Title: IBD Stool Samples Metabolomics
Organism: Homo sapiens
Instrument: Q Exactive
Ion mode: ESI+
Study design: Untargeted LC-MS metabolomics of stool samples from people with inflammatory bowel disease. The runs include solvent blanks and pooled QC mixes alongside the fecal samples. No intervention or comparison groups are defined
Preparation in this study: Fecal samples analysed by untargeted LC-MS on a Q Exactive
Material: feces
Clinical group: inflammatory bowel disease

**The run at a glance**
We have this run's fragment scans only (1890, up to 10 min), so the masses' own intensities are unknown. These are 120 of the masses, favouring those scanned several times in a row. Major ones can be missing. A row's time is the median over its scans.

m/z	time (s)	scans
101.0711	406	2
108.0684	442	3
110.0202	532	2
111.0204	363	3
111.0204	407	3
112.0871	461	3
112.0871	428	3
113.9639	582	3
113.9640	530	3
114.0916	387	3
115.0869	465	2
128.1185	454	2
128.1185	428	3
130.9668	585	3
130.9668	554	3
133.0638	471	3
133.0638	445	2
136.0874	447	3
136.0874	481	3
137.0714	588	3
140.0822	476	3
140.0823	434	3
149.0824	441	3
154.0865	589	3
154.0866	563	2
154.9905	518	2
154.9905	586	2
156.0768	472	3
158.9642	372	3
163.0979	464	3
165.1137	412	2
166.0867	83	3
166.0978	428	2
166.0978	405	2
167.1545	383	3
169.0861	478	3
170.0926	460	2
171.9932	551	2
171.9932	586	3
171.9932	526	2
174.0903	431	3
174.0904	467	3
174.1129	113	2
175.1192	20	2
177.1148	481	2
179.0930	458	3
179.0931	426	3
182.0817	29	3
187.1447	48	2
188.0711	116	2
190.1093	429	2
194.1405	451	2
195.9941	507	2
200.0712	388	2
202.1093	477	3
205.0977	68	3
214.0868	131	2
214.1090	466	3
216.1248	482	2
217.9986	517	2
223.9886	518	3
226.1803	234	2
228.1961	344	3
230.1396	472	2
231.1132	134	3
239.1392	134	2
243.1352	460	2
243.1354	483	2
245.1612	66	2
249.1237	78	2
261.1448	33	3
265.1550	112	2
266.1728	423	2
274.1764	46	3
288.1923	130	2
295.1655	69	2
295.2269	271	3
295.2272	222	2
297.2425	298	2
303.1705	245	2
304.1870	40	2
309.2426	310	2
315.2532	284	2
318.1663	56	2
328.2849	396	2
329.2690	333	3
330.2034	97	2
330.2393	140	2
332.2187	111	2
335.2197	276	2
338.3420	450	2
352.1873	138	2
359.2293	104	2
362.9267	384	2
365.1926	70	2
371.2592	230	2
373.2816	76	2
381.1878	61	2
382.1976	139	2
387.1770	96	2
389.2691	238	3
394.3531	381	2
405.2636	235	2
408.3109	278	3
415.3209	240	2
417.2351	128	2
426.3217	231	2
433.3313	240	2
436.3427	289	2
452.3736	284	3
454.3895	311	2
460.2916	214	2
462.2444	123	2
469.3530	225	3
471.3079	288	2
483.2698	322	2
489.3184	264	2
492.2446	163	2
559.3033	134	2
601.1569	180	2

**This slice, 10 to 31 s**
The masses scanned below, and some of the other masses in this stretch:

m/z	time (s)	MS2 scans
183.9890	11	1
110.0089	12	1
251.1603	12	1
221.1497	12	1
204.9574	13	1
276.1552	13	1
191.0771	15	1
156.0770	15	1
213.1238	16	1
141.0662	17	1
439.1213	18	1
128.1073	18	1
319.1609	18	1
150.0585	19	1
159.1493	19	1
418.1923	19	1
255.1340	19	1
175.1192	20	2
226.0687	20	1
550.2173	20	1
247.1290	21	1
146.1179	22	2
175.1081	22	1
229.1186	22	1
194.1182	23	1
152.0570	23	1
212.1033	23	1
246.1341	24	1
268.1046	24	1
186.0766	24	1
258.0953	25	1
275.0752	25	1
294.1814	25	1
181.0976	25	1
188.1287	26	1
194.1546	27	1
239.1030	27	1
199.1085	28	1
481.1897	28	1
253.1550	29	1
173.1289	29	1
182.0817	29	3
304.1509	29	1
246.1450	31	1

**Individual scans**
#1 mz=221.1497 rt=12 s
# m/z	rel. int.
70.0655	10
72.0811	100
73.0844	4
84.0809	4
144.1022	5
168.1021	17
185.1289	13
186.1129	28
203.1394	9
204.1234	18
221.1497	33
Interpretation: Composition C9H21N2O4+; not identified further. (p = 0.99). Likely class: Organooxygen compounds.
Fragment ions:
  70.0655 = C4H8N+ loss of C5H13NO4
  72.0811 = C4H10N+ loss of C5H11NO4
  84.0809 = C5H10N+ loss of C4H11NO4
  144.1022 = C7H14NO2+ loss of C2H7NO2
  168.1021 = C9H14NO2+ loss of 2 H2O + NH3
  185.1289 = C9H17N2O2+ loss of 2 H2O
  186.1129 = C9H16NO3+ loss of H2O + NH3
  203.1394 = C9H19N2O3+ loss of H2O
  204.1234 = C9H18NO4+ loss of NH3
  221.1497 = C9H21N2O4+ precursor

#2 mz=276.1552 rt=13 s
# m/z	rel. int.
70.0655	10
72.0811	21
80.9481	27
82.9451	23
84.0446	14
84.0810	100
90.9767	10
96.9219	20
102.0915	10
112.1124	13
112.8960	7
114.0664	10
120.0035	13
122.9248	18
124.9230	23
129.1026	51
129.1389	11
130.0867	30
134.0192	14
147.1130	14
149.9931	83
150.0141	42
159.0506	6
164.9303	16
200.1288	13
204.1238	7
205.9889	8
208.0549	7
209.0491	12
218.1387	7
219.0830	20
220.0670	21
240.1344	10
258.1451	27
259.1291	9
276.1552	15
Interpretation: Ion C11H22N3O5+, likely [M+H]+ of C11H21N3O5; structure open. (p = 0.77). Likely class: Carboxylic acids and derivatives.
Candidates for C11H21N3O5 [M+H]+, with the chance of each:
  gamma-Glutamyllysine, NCCCCC(NC(=O)CCC(N)C(=O)O)C(=O)O, p=22%
  lysylglutamic acid, NCCCCC(N)C(=O)NC(CCC(=O)O)C(=O)O, p=9%
  H-Glu-Lys-OH, NCCCCC(NC(=O)C(N)CCC(=O)O)C(=O)O, p=7%
  NC(CCCCNC(=O)CCC(N)C(=O)O)C(=O)O, p=6%
  none of these, p=56%
Fragment ions:
  70.0655 = C4H8N+
  72.0811 = C4H10N+
  84.0446 = C4H6NO+ loss of C7H16N2O4
  84.0810 = C5H10N+ loss of C6H12N2O5
  102.0915 = C5H12NO+ loss of C6H10N2O4
  112.1124 = C7H14N+ loss of C4H8N2O5
  114.0664 = C4H8N3O+ loss of C7H14O4
  129.1026 = C6H13N2O+ loss of C5H9NO4
  129.1389 = C7H17N2+ loss of C4H5NO5
  130.0867 = C6H12NO2+ loss of C5H10N2O3
  147.1130 = C6H15N2O2+ loss of C5H7NO3
  200.1288 = C10H18NO3+ loss of CH4N2O2
  204.1238 = C9H18NO4+ loss of C2H4N2O
  218.1387 = C10H20NO4+ loss of CH2N2O
  240.1344 = C11H18N3O3+ loss of 2 H2O
  258.1451 = C11H20N3O4+ loss of H2O
  259.1291 = C11H19N2O5+ loss of NH3
  276.1552 = C11H22N3O5+ precursor

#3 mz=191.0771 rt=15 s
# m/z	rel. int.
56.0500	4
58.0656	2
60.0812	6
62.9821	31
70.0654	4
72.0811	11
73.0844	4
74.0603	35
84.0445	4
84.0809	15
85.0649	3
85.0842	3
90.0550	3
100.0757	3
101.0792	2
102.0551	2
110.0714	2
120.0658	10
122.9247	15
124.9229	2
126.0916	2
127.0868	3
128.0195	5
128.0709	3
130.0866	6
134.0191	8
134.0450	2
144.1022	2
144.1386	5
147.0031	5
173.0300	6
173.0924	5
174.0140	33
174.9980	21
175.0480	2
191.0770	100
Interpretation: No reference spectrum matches. No confident formula. By mass alone: 128.0709 C6H10NO2+, 120.0658 C4H10NO3+, 90.0550 C3H8NO2+.

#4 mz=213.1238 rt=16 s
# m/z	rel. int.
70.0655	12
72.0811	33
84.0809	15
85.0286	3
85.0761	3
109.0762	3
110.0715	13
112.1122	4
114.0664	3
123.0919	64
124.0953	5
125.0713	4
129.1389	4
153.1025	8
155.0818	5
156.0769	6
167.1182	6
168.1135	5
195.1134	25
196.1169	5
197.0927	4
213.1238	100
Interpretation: Composition C10H17N2O3+; not identified further. (p = 0.98).
Fragment ions:
  70.0655 = C4H8N+ loss of C6H9NO3
  72.0811 = C4H10N+ loss of C6H7NO3
  84.0809 = C5H10N+ loss of C5H7NO3
  85.0286 = C4H5O2+ loss of C6H12N2O
  85.0761 = C4H9N2+ loss of C6H8O3
  109.0762 = C6H9N2+ loss of C4H8O3
  112.1122 = C7H14N+ loss of C3H3NO3
  123.0919 = C7H11N2+ loss of C3H6O3
  125.0713 = C6H9N2O+ loss of C4H8O2
  129.1389 = C7H17N2+ loss of C3O3
  153.1025 = C8H13N2O+ loss of C2H4O2
  155.0818 = C7H11N2O2+ loss of C3H6O
  167.1182 = C9H15N2O+ loss of CH2O2
  195.1134 = C10H15N2O2+ loss of H2O
  197.0927 = C9H13N2O3+ loss of CH4
  213.1238 = C10H17N2O3+ precursor

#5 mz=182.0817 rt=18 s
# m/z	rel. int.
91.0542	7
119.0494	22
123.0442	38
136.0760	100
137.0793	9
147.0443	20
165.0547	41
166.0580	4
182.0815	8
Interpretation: Level 2: Tyrosine | C9H11NO3 | [M+H]+ | NC(Cc1ccc(O)cc1)C(=O)O. Class: Organic acids and derivatives > Carboxylic acids and derivatives.
Fragment ions:
  91.0542 = C7H7+ loss of C2H5NO3
  119.0494 = C8H7O+ loss of CH5NO2
  123.0442 = C7H7O2+ loss of C2H5NO
  136.0760 = C8H10NO+ loss of CH2O2
  147.0443 = C9H7O2+ loss of H2O + NH3
  165.0547 = C9H9O3+ loss of NH3
  182.0815 = C9H12NO3+ precursor

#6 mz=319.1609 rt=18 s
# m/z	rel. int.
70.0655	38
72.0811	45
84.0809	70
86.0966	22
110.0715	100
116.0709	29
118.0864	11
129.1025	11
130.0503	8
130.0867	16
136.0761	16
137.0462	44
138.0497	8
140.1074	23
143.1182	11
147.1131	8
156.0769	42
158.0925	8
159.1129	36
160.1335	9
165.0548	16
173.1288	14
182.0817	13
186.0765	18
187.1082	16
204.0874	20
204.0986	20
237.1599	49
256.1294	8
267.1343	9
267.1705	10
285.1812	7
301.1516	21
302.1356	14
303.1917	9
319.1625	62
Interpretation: Best ion formula, uncertain: C12H23N4O6+. (p = 0.70).
Fragment ions:
  70.0655 = C4H8N+
  72.0811 = C4H10N+
  84.0809 = C5H10N+
  86.0966 = C5H12N+
  110.0715 = C5H8N3+
  116.0709 = C5H10NO2+
  118.0864 = C5H12NO2+
  129.1025 = C6H13N2O+ loss of C6H10N2O5
  130.0503 = C5H8NO3+ loss of C7H15N3O3
  130.0867 = C6H12NO2+ loss of C6H11N3O4
  136.0761 = C8H10NO+ loss of C4H13N3O5
  137.0462 = C5H5N4O+
  140.1074 = C8H14NO+ loss of C4H9N3O5
  143.1182 = C7H15N2O+ loss of C5H8N2O5
  147.1131 = C6H15N2O2+ loss of C6H8N2O4
  156.0769 = C6H10N3O2+ loss of C6H13NO4
  158.0925 = C6H12N3O2+ loss of C6H11NO4
  159.1129 = C7H15N2O2+ loss of C5H8N2O4
  160.1335 = C8H18NO2+ loss of C4H5N3O4
  165.0548 = C9H9O3+
  173.1288 = C8H17N2O2+ loss of C4H6N2O4
  182.0817 = C9H12NO3+ loss of C3H11N3O3
  186.0765 = C8H12NO4+ loss of C4H11N3O2
  187.1082 = C8H15N2O3+ loss of C4H8N2O3
  204.0874 = C8H14NO5+ loss of C4H9N3O
  204.0986 = C7H14N3O4+ loss of C5H9NO2
  256.1294 = C11H18N3O4+ loss of CH5NO2
  301.1516 = C12H21N4O5+ loss of H2O
  302.1356 = C12H20N3O6+ loss of NH3
  319.1625 = C12H23N4O6+ precursor

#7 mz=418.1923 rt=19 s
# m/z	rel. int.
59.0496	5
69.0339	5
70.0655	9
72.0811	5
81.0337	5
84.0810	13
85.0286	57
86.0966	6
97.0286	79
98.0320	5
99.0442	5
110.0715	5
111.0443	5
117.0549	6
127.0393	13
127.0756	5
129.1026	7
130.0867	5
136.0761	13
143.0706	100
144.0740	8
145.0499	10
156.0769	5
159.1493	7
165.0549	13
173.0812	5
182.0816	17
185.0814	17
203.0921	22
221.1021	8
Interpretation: Ion C15H32NO12+, likely [M+NH4]+ of C15H28O12; structure open. (p = 0.92).
Candidates for C15H28O12 [M+NH4]+, with the chance of each:
  CC(O)COC1C(O)C(CO)OC(OC2C(CO)OC(O)C(O)C2O)C1O, p=5%
  CC(O)COCC1OC(OC2(CO)OC(CO)C(O)C2O)C(O)C(O)C1O, p=5%
  CC(O)COC1C(OC2C(CO)OC(O)C(O)C2O)OC(CO)C(O)C1O, p=4%
  none of these, p=86%
Fragment ions:
  59.0496 = C3H7O+
  69.0339 = C4H5O+
  81.0337 = C5H5O+
  85.0286 = C4H5O2+
  97.0286 = C5H5O2+
  99.0442 = C5H7O2+
  111.0443 = C6H7O2+
  117.0549 = C5H9O3+
  127.0393 = C6H7O3+
  127.0756 = C7H11O2+
  143.0706 = C7H11O3+
  145.0499 = C6H9O4+
  165.0549 = C9H9O3+
  173.0812 = C8H13O4+
  182.0816 = C9H12NO3+
  185.0814 = C9H13O4+
  203.0921 = C9H15O5+
  221.1021 = C9H17O6+ loss of C6H15NO6

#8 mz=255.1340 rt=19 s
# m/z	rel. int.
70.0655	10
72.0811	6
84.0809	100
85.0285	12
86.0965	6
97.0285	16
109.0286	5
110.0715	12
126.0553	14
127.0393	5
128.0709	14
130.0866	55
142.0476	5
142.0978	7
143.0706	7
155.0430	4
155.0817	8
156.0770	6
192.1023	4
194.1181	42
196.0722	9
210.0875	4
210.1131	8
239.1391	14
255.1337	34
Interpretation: Ion C12H19N2O4+, likely [M+H]+ of C12H18N2O4; structure open. (p = 0.88). Likely class: Carboxylic acids and derivatives.
Candidates for C12H18N2O4 [M+H]+, with the chance of each:
  Pyridosine, Cc1cc(=O)c(O)cn1CCCCC(N)C(=O)O, p=12%
  Furosine, NC(CCCCNCC(=O)c1ccco1)C(=O)O, p=7%
  none of these, p=81%
Fragment ions:
  70.0655 = C4H8N+ loss of C8H11NO4
  72.0811 = C4H10N+ loss of C8H9NO4
  84.0809 = C5H10N+ loss of C7H9NO4
  85.0285 = C4H5O2+ loss of C8H14N2O2
  86.0965 = C5H12N+ loss of C7H7NO4
  97.0285 = C5H5O2+ loss of C7H14N2O2
  109.0286 = C6H5O2+ loss of C6H14N2O2
  126.0553 = C6H8NO2+ loss of C6H11NO2
  127.0393 = C6H7O3+ loss of C6H12N2O
  128.0709 = C6H10NO2+ loss of C6H9NO2
  130.0866 = C6H12NO2+ loss of C6H7NO2
  143.0706 = C7H11O3+ loss of C5H8N2O
  155.0817 = C7H11N2O2+ loss of C5H8O2
  192.1023 = C11H14NO2+ loss of CH5NO2
  194.1181 = C11H16NO2+ loss of CH3NO2
  210.1131 = C11H16NO3+ loss of CH3NO
  255.1337 = C12H19N2O4+ precursor

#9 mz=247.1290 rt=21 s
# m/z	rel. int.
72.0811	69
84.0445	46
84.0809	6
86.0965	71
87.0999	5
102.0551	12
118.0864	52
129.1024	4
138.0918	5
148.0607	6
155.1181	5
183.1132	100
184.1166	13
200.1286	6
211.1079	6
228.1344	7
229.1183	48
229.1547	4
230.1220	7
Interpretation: Ion C10H19N2O5+, likely [M+H]+ of C10H18N2O5; structure open. (p = 1.00). Likely class: Carboxylic acids and derivatives.
Candidates for C10H18N2O5 [M+H]+, with the chance of each:
  H-glu-val-oh, CC(C)C(NC(=O)C(N)CCC(=O)O)C(=O)O, p=49%
  gamma-glutamylvaline, CC(C)C(NC(=O)CCC(N)C(=O)O)C(=O)O, p=9%
  none of these, p=42%
Fragment ions:
  72.0811 = C4H10N+ loss of C6H9NO5
  84.0445 = C4H6NO+ loss of C6H13NO4
  84.0809 = C5H10N+ loss of C5H9NO5
  86.0965 = C5H12N+ loss of C5H7NO5
  102.0551 = C4H8NO2+ loss of C6H11NO3
  118.0864 = C5H12NO2+ loss of C5H7NO3
  129.1024 = C6H13N2O+ loss of C4H6O4
  138.0918 = C8H12NO+ loss of C2H7NO4
  148.0607 = C5H10NO4+ loss of C5H9NO
  155.1181 = C8H15N2O+ loss of C2H4O4
  183.1132 = C9H15N2O2+ loss of CH2O2 + H2O
  211.1079 = C10H15N2O3+ loss of 2 H2O
  229.1183 = C10H17N2O4+ loss of H2O

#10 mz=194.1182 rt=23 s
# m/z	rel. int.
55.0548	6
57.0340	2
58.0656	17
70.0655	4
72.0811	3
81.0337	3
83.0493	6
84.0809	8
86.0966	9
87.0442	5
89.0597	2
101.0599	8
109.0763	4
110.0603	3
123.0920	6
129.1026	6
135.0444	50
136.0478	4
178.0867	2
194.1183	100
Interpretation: Composition C11H16NO2+; not identified further. (p = 0.95).
Fragment ions:
  55.0548 = C4H7+ loss of C7H9NO2
  57.0340 = C3H5O+ loss of C8H11NO
  58.0656 = C3H8N+ loss of C8H8O2
  70.0655 = C4H8N+ loss of C7H8O2
  72.0811 = C4H10N+ loss of C7H6O2
  81.0337 = C5H5O+ loss of C6H11NO
  83.0493 = C5H7O+ loss of C6H9NO
  84.0809 = C5H10N+ loss of C6H6O2
  86.0966 = C5H12N+ loss of C6H4O2
  87.0442 = C4H7O2+ loss of C7H9N
  101.0599 = C5H9O2+ loss of C6H7N
  110.0603 = C6H8NO+ loss of C5H8O
  135.0444 = C8H7O2+ loss of C3H9N
  178.0867 = C10H12NO2+ loss of CH4
  194.1183 = C11H16NO2+ precursor

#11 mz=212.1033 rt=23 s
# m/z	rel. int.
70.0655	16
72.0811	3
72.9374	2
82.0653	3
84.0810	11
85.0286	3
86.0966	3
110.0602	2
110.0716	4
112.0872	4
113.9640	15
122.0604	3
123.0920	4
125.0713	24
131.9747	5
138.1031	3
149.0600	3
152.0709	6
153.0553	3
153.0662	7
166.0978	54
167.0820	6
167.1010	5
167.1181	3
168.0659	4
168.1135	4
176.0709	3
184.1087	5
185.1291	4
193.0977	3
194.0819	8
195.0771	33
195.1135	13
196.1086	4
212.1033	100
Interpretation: Ion C9H14N3O3+, likely [M+H]+ of C9H13N3O3; structure open. (p = 0.79). Likely class: Carboxylic acids and derivatives.
Fragment ions:
  70.0655 = C4H8N+ loss of C5H6N2O3
  72.0811 = C4H10N+ loss of C5H4N2O3
  82.0653 = C5H8N+ loss of C4H6N2O3
  84.0810 = C5H10N+ loss of C4H4N2O3
  85.0286 = C4H5O2+ loss of C5H9N3O
  86.0966 = C5H12N+ loss of C4H2N2O3
  110.0602 = C6H8NO+ loss of C3H6N2O2
  110.0716 = C5H8N3+ loss of C4H6O3
  112.0872 = C5H10N3+ loss of C4H4O3
  122.0604 = C7H8NO+ loss of C2H6N2O2
  123.0920 = C7H11N2+ loss of C2H3NO3
  125.0713 = C6H9N2O+ loss of C3H5NO2
  138.1031 = C7H12N3+ loss of C2H2O3
  152.0709 = C8H10NO2+ loss of CH4N2O
  153.0553 = C8H9O3+ loss of CH5N3
  153.0662 = C7H9N2O2+ loss of C2H5NO
  166.0978 = C8H12N3O+ loss of CH2O2
  167.0820 = C8H11N2O2+ loss of CH3NO
  168.0659 = C8H10NO3+ loss of CH4N2
  168.1135 = C8H14N3O+ loss of CO2
  184.1087 = C8H14N3O2+ loss of CO
  195.0771 = C9H11N2O3+ loss of NH3
  212.1033 = C9H14N3O3+ precursor

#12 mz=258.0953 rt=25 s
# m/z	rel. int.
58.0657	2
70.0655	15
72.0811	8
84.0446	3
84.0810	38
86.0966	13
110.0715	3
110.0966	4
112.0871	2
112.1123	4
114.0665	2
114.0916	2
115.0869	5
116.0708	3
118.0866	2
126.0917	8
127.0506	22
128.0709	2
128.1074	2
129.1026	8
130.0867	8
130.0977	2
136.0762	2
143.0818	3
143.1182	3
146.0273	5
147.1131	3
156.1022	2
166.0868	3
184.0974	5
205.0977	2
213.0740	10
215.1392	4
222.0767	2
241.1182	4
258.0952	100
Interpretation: Composition C9H17NNaO6+; not identified further. Another ion of the same compound would help confirm this. (p = 0.92).
Fragment ions:
  58.0657 = C3H8N+
  70.0655 = C4H8N+ loss of C5H9NaO6
  72.0811 = C4H10N+ loss of C5H7NaO6
  84.0446 = C4H6NO+ loss of C5H11NaO5
  84.0810 = C5H10N+ loss of C4H7NaO6
  86.0966 = C5H12N+ loss of C4H5NaO6
  110.0966 = C7H12N+ loss of C2H5NaO6
  112.1123 = C7H14N+ loss of C2H3NaO6
  114.0916 = C6H12NO+ loss of C3H5NaO5
  116.0708 = C5H10NO2+ loss of C4H7NaO4
  118.0866 = C5H12NO2+ loss of C4H5NaO4
  126.0917 = C7H12NO+ loss of C2H5NaO5
  128.0709 = C6H10NO2+ loss of C3H7NaO4
  128.1074 = C7H14NO+ loss of C2H3NaO5
  130.0867 = C6H12NO2+ loss of C3H5NaO4
  136.0762 = C8H10NO+
  156.1022 = C8H14NO2+ loss of CH3NaO4
  166.0868 = C9H12NO2+
  184.0974 = C9H14NO3+
  213.0740 = C8H14NaO5+ loss of CH3NO
  258.0952 = C9H17NNaO6+ precursor

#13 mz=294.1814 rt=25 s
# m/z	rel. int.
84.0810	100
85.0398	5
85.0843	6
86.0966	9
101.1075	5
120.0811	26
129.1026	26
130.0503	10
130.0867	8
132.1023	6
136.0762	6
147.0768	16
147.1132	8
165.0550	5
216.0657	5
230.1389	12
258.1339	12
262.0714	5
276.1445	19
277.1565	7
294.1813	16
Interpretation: Composition C15H24N3O3+; not identified further. (p = 1.00). Likely class: Carboxylic acids and derivatives.
Fragment ions:
  84.0810 = C5H10N+
  85.0398 = C3H5N2O+
  86.0966 = C5H12N+
  101.1075 = C5H13N2+ loss of C10H11NO3
  120.0811 = C8H10N+ loss of C7H14N2O3
  129.1026 = C6H13N2O+ loss of C9H11NO2
  130.0503 = C5H8NO3+ loss of C10H16N2
  130.0867 = C6H12NO2+ loss of C9H12N2O
  132.1023 = C6H14NO2+ loss of C9H10N2O
  136.0762 = C8H10NO+ loss of C7H14N2O2
  147.0768 = C5H11N2O3+ loss of C10H13N
  147.1132 = C6H15N2O2+ loss of C9H9NO
  165.0550 = C9H9O3+ loss of C6H15N3
  294.1813 = C15H24N3O3+ precursor

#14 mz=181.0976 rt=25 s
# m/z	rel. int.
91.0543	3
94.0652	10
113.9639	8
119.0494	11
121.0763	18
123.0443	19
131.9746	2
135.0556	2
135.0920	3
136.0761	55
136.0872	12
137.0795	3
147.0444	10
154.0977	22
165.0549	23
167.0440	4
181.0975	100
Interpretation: Best ion formula, uncertain: C9H13N2O2+. (p = 0.89).
Fragment ions:
  91.0543 = C7H7+ loss of C2H6N2O2
  94.0652 = C6H8N+ loss of C3H5NO2
  119.0494 = C8H7O+ loss of CH6N2O
  121.0763 = C7H9N2+ loss of C2H4O2
  123.0443 = C7H7O2+ loss of C2H6N2
  135.0556 = C7H7N2O+ loss of C2H6O
  135.0920 = C8H11N2+ loss of CH2O2
  136.0761 = C8H10NO+ loss of CH3NO
  181.0975 = C9H13N2O2+ precursor

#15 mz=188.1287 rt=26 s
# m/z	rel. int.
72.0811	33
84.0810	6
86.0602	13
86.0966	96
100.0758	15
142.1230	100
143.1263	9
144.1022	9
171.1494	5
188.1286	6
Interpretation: Level 3: related to the [M+H]+ ion of Gly-Ile, CCC(C)C(NC(=O)CN)C(=O)O, with +CH -N (-0.9952 Da). Ion C9H18NO3+, neutral C9H17NO3. The scaffold is a hypothesis.
Fragment ions:
  72.0811 = C4H10N+ loss of C5H8O3
  84.0810 = C5H10N+ loss of C4H8O3
  86.0602 = C4H8NO+ loss of C5H10O2
  86.0966 = C5H12N+ loss of C4H6O3
  142.1230 = C8H16NO+ loss of CH2O2
  144.1022 = C7H14NO2+ loss of C2H4O
  188.1286 = C9H18NO3+ precursor

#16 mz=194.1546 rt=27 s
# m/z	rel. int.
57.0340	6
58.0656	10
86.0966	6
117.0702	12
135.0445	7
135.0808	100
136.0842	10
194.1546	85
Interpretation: Composition C12H20NO+; not identified further. (p = 1.00).
Fragment ions:
  57.0340 = C3H5O+ loss of C9H15N
  58.0656 = C3H8N+ loss of C9H12O
  86.0966 = C5H12N+ loss of C7H8O
  117.0702 = C9H9+
  135.0808 = C9H11O+ loss of C3H9N
  194.1546 = C12H20NO+ precursor

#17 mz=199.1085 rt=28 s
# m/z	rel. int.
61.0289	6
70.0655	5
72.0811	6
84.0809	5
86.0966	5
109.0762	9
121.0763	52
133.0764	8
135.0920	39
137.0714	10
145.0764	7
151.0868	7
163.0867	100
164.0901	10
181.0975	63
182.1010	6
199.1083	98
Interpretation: Comes out with scan 5, and the two masses fit one molecule, C9H11NO3, as [M+H]+ there and [M+NH4]+ here. So this ion is probably C9H15N2O3+.
Candidates for C9H14N2O3 [M+H]+, with the chance of each:
  2-Methyl-3-(2',3',4'-trihydroxybutyl)pyrazine, Cc1nccnc1CC(O)C(O)CO, p=26%
  4-(6-methylpyrazin-2-yl)butane-1,2,3-triol, Cc1cncc(CC(O)C(O)CO)n1, p=22%
  none of these, p=52%
Fragment ions:
  61.0289 = C2H5O2+ loss of C7H10N2O
  70.0655 = C4H8N+ loss of C5H7NO3
  72.0811 = C4H10N+ loss of C5H5NO3
  84.0809 = C5H10N+ loss of C4H5NO3
  86.0966 = C5H12N+ loss of C4H3NO3
  109.0762 = C6H9N2+ loss of C3H6O3
  121.0763 = C7H9N2+ loss of C2H6O3
  133.0764 = C8H9N2+
  135.0920 = C8H11N2+ loss of CH2O2 + H2O
  137.0714 = C7H9N2O+ loss of C2H6O2
  145.0764 = C9H9N2+ loss of 3 H2O
  151.0868 = C8H11N2O+ loss of CH4O2
  163.0867 = C9H11N2O+ loss of 2 H2O
  181.0975 = C9H13N2O2+ loss of H2O
  199.1083 = C9H15N2O3+ precursor

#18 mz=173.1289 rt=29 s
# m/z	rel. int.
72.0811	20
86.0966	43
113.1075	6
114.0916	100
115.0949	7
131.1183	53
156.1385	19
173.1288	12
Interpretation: Composition C8H17N2O2+; not identified further. (p = 1.00). Likely class: Carboxylic acids and derivatives. May be an in-source fragment.
Fragment ions:
  72.0811 = C4H10N+ loss of C4H7NO2
  86.0966 = C5H12N+ loss of C3H5NO2
  113.1075 = C6H13N2+ loss of C2H4O2
  114.0916 = C6H12NO+ loss of C2H5NO
  131.1183 = C6H15N2O+ loss of C2H2O
  173.1288 = C8H17N2O2+ precursor

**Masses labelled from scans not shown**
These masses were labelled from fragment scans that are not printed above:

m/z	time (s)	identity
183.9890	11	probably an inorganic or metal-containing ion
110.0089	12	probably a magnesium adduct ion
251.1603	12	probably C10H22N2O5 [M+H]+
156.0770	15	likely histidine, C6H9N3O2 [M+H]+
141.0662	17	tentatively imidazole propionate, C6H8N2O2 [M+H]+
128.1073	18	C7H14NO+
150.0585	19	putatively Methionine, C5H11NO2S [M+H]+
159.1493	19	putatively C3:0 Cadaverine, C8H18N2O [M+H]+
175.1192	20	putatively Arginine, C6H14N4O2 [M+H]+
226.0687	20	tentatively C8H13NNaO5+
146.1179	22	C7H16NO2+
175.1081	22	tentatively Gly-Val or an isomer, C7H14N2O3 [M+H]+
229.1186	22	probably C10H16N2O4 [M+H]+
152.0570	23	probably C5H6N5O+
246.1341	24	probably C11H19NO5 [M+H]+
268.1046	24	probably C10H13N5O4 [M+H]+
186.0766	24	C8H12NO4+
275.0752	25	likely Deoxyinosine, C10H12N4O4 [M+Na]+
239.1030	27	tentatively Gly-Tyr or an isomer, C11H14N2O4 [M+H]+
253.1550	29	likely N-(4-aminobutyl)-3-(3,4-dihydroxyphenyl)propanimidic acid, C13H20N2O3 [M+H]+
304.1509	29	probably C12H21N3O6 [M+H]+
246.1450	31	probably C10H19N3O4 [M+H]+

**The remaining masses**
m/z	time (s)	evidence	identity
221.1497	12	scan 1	C9H21N2O4+
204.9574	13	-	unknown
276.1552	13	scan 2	probably C11H21N3O5 [M+H]+
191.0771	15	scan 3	unknown
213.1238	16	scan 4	C10H17N2O3+
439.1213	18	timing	probably [M+K]+ of the molecule that gives 418.1923 (C15H28O12)
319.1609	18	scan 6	tentatively C12H23N4O6+
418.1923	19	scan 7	probably C15H28O12 [M+NH4]+
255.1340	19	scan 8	probably C12H18N2O4 [M+H]+
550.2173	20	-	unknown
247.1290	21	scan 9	probably C10H18N2O5 [M+H]+
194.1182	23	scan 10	C11H16NO2+
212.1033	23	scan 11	probably C9H13N3O3 [M+H]+
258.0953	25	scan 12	probably C9H17NNaO6+
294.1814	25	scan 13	C15H24N3O3+
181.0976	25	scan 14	tentatively C9H13N2O2+
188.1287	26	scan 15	probably C9H17NO3 [M+H]+
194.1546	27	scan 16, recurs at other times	C12H20NO+ (perhaps background, or a peak's tail)
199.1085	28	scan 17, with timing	probably [M+NH4]+ of the molecule that gives 182.0817 (putatively Tyrosine)
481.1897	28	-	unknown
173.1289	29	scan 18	C8H17N2O2+
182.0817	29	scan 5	putatively Tyrosine, C9H11NO3 [M+H]+

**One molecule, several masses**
- At 19 s, 2 masses probably come from one molecule, C15H28O12: 418.1923 [M+NH4]+ and 439.1213 [M+K]+.
- At 29 s, 2 masses probably come from one molecule, putatively Tyrosine (C9H11NO3): 182.0817 [M+H]+ and 199.1085 [M+NH4]+.